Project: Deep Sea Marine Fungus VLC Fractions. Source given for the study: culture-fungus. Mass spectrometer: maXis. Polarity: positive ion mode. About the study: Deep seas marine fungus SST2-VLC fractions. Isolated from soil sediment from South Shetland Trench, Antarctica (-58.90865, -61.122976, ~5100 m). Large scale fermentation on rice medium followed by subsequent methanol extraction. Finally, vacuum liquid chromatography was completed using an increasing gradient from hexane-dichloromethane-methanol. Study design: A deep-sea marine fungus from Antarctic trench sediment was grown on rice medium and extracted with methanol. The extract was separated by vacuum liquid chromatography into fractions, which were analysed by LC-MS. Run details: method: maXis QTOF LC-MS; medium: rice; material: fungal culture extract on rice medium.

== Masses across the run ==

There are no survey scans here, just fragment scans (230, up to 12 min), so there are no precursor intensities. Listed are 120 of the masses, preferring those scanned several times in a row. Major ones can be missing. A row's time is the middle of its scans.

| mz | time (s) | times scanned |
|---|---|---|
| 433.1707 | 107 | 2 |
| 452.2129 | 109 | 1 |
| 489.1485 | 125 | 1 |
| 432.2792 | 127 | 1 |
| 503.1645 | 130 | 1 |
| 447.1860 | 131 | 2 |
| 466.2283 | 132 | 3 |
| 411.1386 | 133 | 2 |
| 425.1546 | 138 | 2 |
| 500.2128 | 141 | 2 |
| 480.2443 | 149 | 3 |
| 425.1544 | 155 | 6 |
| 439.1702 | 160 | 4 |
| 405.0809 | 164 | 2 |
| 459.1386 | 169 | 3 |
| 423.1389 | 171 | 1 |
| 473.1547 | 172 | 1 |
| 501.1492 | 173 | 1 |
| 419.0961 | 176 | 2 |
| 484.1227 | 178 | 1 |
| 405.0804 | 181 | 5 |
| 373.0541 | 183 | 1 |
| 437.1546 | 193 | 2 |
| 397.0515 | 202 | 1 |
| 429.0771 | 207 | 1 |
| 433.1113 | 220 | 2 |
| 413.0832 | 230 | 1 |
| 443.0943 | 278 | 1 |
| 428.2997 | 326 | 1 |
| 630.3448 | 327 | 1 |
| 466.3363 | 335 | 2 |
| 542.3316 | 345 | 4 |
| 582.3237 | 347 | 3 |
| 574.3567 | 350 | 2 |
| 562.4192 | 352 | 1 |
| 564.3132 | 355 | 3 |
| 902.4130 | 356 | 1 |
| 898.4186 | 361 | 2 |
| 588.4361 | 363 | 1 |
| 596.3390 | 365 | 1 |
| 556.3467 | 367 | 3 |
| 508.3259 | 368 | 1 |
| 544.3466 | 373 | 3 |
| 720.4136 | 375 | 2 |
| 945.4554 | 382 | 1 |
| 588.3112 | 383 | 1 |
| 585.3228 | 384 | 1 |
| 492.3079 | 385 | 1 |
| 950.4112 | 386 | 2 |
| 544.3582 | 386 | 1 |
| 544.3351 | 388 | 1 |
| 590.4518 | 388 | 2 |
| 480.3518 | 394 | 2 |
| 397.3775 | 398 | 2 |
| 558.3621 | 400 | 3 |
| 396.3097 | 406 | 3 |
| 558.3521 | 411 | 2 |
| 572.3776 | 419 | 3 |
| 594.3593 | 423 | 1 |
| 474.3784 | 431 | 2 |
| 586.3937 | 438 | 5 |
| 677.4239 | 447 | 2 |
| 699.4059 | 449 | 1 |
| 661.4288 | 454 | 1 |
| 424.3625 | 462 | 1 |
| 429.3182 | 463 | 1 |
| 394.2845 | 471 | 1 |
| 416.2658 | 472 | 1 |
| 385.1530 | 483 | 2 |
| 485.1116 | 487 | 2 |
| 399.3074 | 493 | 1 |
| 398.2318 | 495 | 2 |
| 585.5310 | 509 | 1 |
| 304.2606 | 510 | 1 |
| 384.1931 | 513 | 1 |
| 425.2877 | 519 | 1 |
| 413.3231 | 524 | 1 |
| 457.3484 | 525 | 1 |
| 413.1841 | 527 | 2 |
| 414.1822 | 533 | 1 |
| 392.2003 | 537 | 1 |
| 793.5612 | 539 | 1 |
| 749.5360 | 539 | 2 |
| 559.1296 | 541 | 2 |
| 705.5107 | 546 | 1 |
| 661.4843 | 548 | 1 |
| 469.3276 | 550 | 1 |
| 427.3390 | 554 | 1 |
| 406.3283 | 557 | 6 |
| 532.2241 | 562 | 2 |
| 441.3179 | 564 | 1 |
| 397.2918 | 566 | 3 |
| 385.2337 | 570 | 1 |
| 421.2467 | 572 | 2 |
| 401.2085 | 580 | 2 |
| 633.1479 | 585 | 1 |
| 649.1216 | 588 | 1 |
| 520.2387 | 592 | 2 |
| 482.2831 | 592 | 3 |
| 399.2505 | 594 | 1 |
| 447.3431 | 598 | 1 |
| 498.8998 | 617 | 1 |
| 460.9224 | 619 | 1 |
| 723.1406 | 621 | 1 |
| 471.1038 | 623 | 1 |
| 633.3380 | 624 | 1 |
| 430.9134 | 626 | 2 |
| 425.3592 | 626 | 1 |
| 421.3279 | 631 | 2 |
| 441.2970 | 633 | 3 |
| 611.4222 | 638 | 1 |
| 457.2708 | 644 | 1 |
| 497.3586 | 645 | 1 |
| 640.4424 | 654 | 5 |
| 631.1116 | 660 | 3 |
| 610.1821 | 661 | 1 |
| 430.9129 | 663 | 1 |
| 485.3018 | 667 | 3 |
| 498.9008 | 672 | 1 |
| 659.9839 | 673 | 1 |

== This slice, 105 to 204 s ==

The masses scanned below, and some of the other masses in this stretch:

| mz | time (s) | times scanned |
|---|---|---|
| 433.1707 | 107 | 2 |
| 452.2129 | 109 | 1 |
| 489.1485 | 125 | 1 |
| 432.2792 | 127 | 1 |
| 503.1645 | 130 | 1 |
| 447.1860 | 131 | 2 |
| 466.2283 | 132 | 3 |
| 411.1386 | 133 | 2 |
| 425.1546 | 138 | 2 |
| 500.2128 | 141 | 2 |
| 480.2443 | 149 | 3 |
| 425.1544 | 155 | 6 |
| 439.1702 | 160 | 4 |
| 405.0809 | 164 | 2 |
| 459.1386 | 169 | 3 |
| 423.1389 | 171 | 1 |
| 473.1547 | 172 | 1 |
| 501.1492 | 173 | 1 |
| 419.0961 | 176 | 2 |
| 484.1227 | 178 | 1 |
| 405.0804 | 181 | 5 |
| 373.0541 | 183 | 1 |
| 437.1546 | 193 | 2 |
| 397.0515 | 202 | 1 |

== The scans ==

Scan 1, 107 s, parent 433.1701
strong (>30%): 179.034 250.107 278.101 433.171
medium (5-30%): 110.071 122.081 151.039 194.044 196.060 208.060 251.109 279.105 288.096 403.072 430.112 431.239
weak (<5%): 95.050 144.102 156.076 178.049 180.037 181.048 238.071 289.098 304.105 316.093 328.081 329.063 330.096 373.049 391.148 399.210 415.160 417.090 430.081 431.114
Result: Likely formula C20H24N4O7 ([M+H]+, ion C20H25N4O7+). Confidence 0.80. Class: Carboxylic acids and derivatives.
Peak assignments:
- m/z 110.071 C5H8N3+
- m/z 122.081 C4H12NO3+
- m/z 151.039 C8H7O3+
- m/z 194.044 C9H8NO4+
- m/z 196.060 C9H10NO4+
- m/z 208.060 C10H10NO4+
- m/z 250.107 C13H16NO4+ (C7H9N3O3 lost)
- m/z 278.101 C14H16NO5+ (C6H9N3O2 lost)
- m/z 288.096 C14H14N3O4+ (C6H11NO3 lost)
- m/z 328.081 C17H14NO6+ (C3H11N3O lost)
- m/z 433.171 C20H25N4O7+ precursor

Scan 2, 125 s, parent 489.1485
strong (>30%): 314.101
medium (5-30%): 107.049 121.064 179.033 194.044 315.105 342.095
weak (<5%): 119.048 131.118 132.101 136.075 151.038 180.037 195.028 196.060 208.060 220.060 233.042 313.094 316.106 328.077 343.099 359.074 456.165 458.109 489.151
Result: Likely formula C23H24N2O10 ([M+H]+, ion C23H25N2O10+). Confidence 0.74.
Peak assignments:
- m/z 107.049 C7H7O+
- m/z 119.048 C8H7O+
- m/z 121.064 C8H9O+
- m/z 179.033 C9H7O4+
- m/z 194.044 C9H8NO4+
- m/z 196.060 C9H10NO4+
- m/z 314.101 C17H16NO5+ (C6H9NO5 lost)
- m/z 342.095 C18H16NO6+ (C5H9NO4 lost)
- m/z 489.151 C23H25N2O10+ precursor

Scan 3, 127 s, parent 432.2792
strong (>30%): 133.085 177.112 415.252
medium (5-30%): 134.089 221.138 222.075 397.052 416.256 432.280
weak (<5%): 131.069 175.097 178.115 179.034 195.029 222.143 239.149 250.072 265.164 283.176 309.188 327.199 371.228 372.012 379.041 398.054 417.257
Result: [M+NH4]+ of C18H38O10, probably Nonaethylene glycol, OCCOCCOCCOCCOCCOCCOCCOCCOCCO. Confidence 0.88. Class: Organooxygen compounds.
Ranked candidates for C18H38O10 [M+NH4]+:
- Nonaethylene glycol, OCCOCCOCCOCCOCCOCCOCCOCCOCCO: 0.88
- none of these: 0.12
Peak assignments:
- m/z 133.085 C6H13O3+ (*CCOCCOCCO)
- m/z 177.112 C8H17O4+ (*CCOCCOCCOCCO)
- m/z 221.138 C10H21O5+ (*CCOCCOCCOCCOCCO)
- m/z 415.252 C18H39O10+ (NH3 lost)
- m/z 432.280 C18H42NO10+ precursor

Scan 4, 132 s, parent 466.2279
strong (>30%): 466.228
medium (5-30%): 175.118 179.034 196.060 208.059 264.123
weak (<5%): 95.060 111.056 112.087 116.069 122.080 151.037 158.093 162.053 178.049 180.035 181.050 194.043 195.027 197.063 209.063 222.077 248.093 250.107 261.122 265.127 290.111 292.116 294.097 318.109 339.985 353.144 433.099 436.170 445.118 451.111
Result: Low-mass fragments fit 95.060 C5H7N2+. Tentative formulas, best first: C21H32N5O7+ 0.20. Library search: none.

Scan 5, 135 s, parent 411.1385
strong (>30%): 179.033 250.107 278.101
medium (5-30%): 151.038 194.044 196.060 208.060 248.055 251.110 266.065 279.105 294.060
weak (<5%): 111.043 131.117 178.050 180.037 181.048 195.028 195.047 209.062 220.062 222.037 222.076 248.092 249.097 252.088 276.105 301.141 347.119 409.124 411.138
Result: Likely formula C18H22N2O9 ([M+H]+, ion C18H23N2O9+). Confidence 0.86.
Peak assignments:
- m/z 151.038 C8H7O3+
- m/z 179.033 C9H7O4+
- m/z 194.044 C9H8NO4+
- m/z 195.028 C9H7O5+
- m/z 196.060 C9H10NO4+
- m/z 208.060 C10H10NO4+
- m/z 248.055 C12H10NO5+ (C6H13NO4 lost)
- m/z 248.092 C13H14NO4+ (C5H9NO5 lost)
- m/z 250.107 C13H16NO4+ (C5H7NO5 lost)
- m/z 266.065 C12H12NO6+ (C6H11NO3 lost)
- m/z 278.101 C14H16NO5+ (C4H7NO4 lost)
- m/z 294.060 C13H12NO7+ (C5H11NO2 lost)
- m/z 411.138 C18H23N2O9+ precursor

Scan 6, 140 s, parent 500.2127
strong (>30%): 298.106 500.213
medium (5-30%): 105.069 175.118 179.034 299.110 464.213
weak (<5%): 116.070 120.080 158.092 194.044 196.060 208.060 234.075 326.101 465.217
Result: Likely formula C24H29N5O7 ([M+H]+, ion C24H30N5O7+). Confidence 0.80. Class: Carboxylic acids and derivatives.
Peak assignments:
- m/z 105.069 C8H9+
- m/z 120.080 C8H10N+
- m/z 175.118 C6H15N4O2+
- m/z 179.034 C9H7O4+
- m/z 298.106 C17H16NO4+
- m/z 500.213 C24H30N5O7+ precursor

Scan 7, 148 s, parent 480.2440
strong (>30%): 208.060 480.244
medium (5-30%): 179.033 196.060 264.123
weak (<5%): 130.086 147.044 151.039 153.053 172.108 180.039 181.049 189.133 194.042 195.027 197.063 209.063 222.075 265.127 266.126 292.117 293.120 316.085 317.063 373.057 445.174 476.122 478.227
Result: Low-mass fragments fit 130.086 C6H12NO2+. No confident formula. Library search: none.

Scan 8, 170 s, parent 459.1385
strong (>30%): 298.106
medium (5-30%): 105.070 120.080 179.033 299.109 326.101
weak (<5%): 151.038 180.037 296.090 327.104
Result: Likely formula C22H22N2O9 ([M+H]+, ion C22H23N2O9+). Confidence 0.87.
Ranked candidates for C22H22N2O9 [M+H]+:
- Cc1c(O)c(O)c(O)c2c1C(=O)N(C(Cc1ccccc1)C(=O)NC(CC(=O)O)C(=O)O)C2 (in silico): 0.15
- none of these: 0.85
Peak assignments:
- m/z 105.070 C8H9+
- m/z 120.080 C8H10N+
- m/z 151.038 C8H7O3+
- m/z 179.033 C9H7O4+
- m/z 298.106 C17H16NO4+ (C5H7NO5 lost)
- m/z 326.101 C18H16NO5+ (C4H7NO4 lost)

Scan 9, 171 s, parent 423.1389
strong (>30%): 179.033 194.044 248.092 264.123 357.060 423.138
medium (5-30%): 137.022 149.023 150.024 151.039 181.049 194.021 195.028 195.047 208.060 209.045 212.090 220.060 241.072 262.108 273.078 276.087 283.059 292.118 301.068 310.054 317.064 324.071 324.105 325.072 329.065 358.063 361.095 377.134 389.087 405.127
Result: Reads as calcium adduct ion (CaC15H29NO10+). Confidence 0.63.

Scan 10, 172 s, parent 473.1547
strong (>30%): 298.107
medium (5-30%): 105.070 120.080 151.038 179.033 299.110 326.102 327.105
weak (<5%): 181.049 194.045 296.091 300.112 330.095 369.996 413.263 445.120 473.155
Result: Low-mass fragments fit 120.080 C8H10N+, 105.070 C8H9+. No confident formula. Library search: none.

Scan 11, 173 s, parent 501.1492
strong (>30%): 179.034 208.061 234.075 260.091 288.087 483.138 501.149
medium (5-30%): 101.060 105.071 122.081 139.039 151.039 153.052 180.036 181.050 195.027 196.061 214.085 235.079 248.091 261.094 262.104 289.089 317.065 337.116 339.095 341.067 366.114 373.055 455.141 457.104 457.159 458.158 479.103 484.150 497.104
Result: Losses from the precursor: H2O to 483.138, CO2 to 457.159. Low-mass fragments fit 122.081 C4H12NO3+. No confident formula. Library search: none.

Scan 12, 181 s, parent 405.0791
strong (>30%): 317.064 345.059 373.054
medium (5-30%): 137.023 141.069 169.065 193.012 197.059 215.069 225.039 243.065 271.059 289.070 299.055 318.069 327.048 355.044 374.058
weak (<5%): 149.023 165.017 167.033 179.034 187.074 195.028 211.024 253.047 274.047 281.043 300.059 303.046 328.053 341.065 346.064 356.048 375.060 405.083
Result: Likely formula C19H16O10 ([M+H]+, ion C19H17O10+). Confidence 0.87.
Peak assignments:
- m/z 137.023 C7H5O3+
- m/z 141.069 C11H9+
- m/z 169.065 C12H9O+
- m/z 193.012 C9H5O5+
- m/z 195.028 C9H7O5+
- m/z 197.059 C13H9O2+
- m/z 215.069 C13H11O3+ (C6H6O7 lost)
- m/z 225.039 C10H9O6+ (C9H8O4 lost)
- m/z 243.065 C14H11O4+ (C5H6O6 lost)
- m/z 271.059 C15H11O5+ (C4H6O5 lost)
- m/z 289.070 C15H13O6+ (C4H4O4 lost)
- m/z 317.064 C16H13O7+ (C3H4O3 lost)
- m/z 327.048 C17H11O7+ (C2H6O3 lost)
- m/z 345.059 C17H13O8+ (C2H4O2 lost)
- m/z 355.044 C18H11O8+
- m/z 373.054 C18H13O9+ (CH4O lost)
- m/z 405.083 C19H17O10+ precursor

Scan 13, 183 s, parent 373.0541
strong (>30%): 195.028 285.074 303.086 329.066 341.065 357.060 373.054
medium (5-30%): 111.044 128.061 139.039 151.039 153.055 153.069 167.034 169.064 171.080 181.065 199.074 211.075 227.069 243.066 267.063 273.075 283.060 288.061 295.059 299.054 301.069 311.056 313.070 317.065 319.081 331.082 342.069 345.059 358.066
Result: Likely formula C18H12O9 ([M+H]+, ion C18H13O9+).

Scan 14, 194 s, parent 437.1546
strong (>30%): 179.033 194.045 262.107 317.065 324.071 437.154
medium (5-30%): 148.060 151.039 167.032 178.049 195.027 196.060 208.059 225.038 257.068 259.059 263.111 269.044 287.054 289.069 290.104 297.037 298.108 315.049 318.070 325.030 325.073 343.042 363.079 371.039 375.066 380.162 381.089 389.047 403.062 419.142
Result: Low-mass fragments fit 148.060 C5H10NO4+. No confident formula. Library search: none.

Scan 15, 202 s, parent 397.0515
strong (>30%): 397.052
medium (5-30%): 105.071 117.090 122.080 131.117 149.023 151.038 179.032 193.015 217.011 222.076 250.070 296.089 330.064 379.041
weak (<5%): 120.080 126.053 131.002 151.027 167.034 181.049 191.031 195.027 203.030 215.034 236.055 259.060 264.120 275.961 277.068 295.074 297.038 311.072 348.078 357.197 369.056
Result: Losses from the precursor: H2O to 379.041, CO to 369.056. Low-mass fragments fit 117.090 C6H13O2+. No confident formula. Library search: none.

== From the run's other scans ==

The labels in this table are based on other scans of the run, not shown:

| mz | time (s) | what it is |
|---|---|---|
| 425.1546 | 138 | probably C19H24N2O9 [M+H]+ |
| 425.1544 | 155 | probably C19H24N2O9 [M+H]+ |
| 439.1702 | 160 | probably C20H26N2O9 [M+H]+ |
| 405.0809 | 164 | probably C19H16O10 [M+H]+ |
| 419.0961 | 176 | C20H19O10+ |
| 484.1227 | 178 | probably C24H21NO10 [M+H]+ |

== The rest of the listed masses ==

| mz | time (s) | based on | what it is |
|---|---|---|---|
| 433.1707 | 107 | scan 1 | probably C20H24N4O7 [M+H]+ |
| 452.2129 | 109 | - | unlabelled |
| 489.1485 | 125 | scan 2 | probably C23H24N2O10 [M+H]+ |
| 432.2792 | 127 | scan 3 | likely Nonaethylene glycol, C18H38O10 [M+NH4]+, usually a lab contaminant |
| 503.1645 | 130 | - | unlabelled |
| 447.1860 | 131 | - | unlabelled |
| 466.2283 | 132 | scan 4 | unlabelled |
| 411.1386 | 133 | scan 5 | probably C18H22N2O9 [M+H]+ |
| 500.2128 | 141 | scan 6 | probably C24H29N5O7 [M+H]+ |
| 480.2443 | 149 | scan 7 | unlabelled |
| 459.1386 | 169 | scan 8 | probably C22H22N2O9 [M+H]+ |
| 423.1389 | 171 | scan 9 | probably a calcium adduct ion |
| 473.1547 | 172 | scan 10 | unlabelled |
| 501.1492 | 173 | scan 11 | unlabelled |
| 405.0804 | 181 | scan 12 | probably C19H16O10 [M+H]+ |
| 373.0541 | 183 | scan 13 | probably C18H12O9 [M+H]+ |
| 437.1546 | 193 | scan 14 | unlabelled |
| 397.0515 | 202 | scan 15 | unlabelled |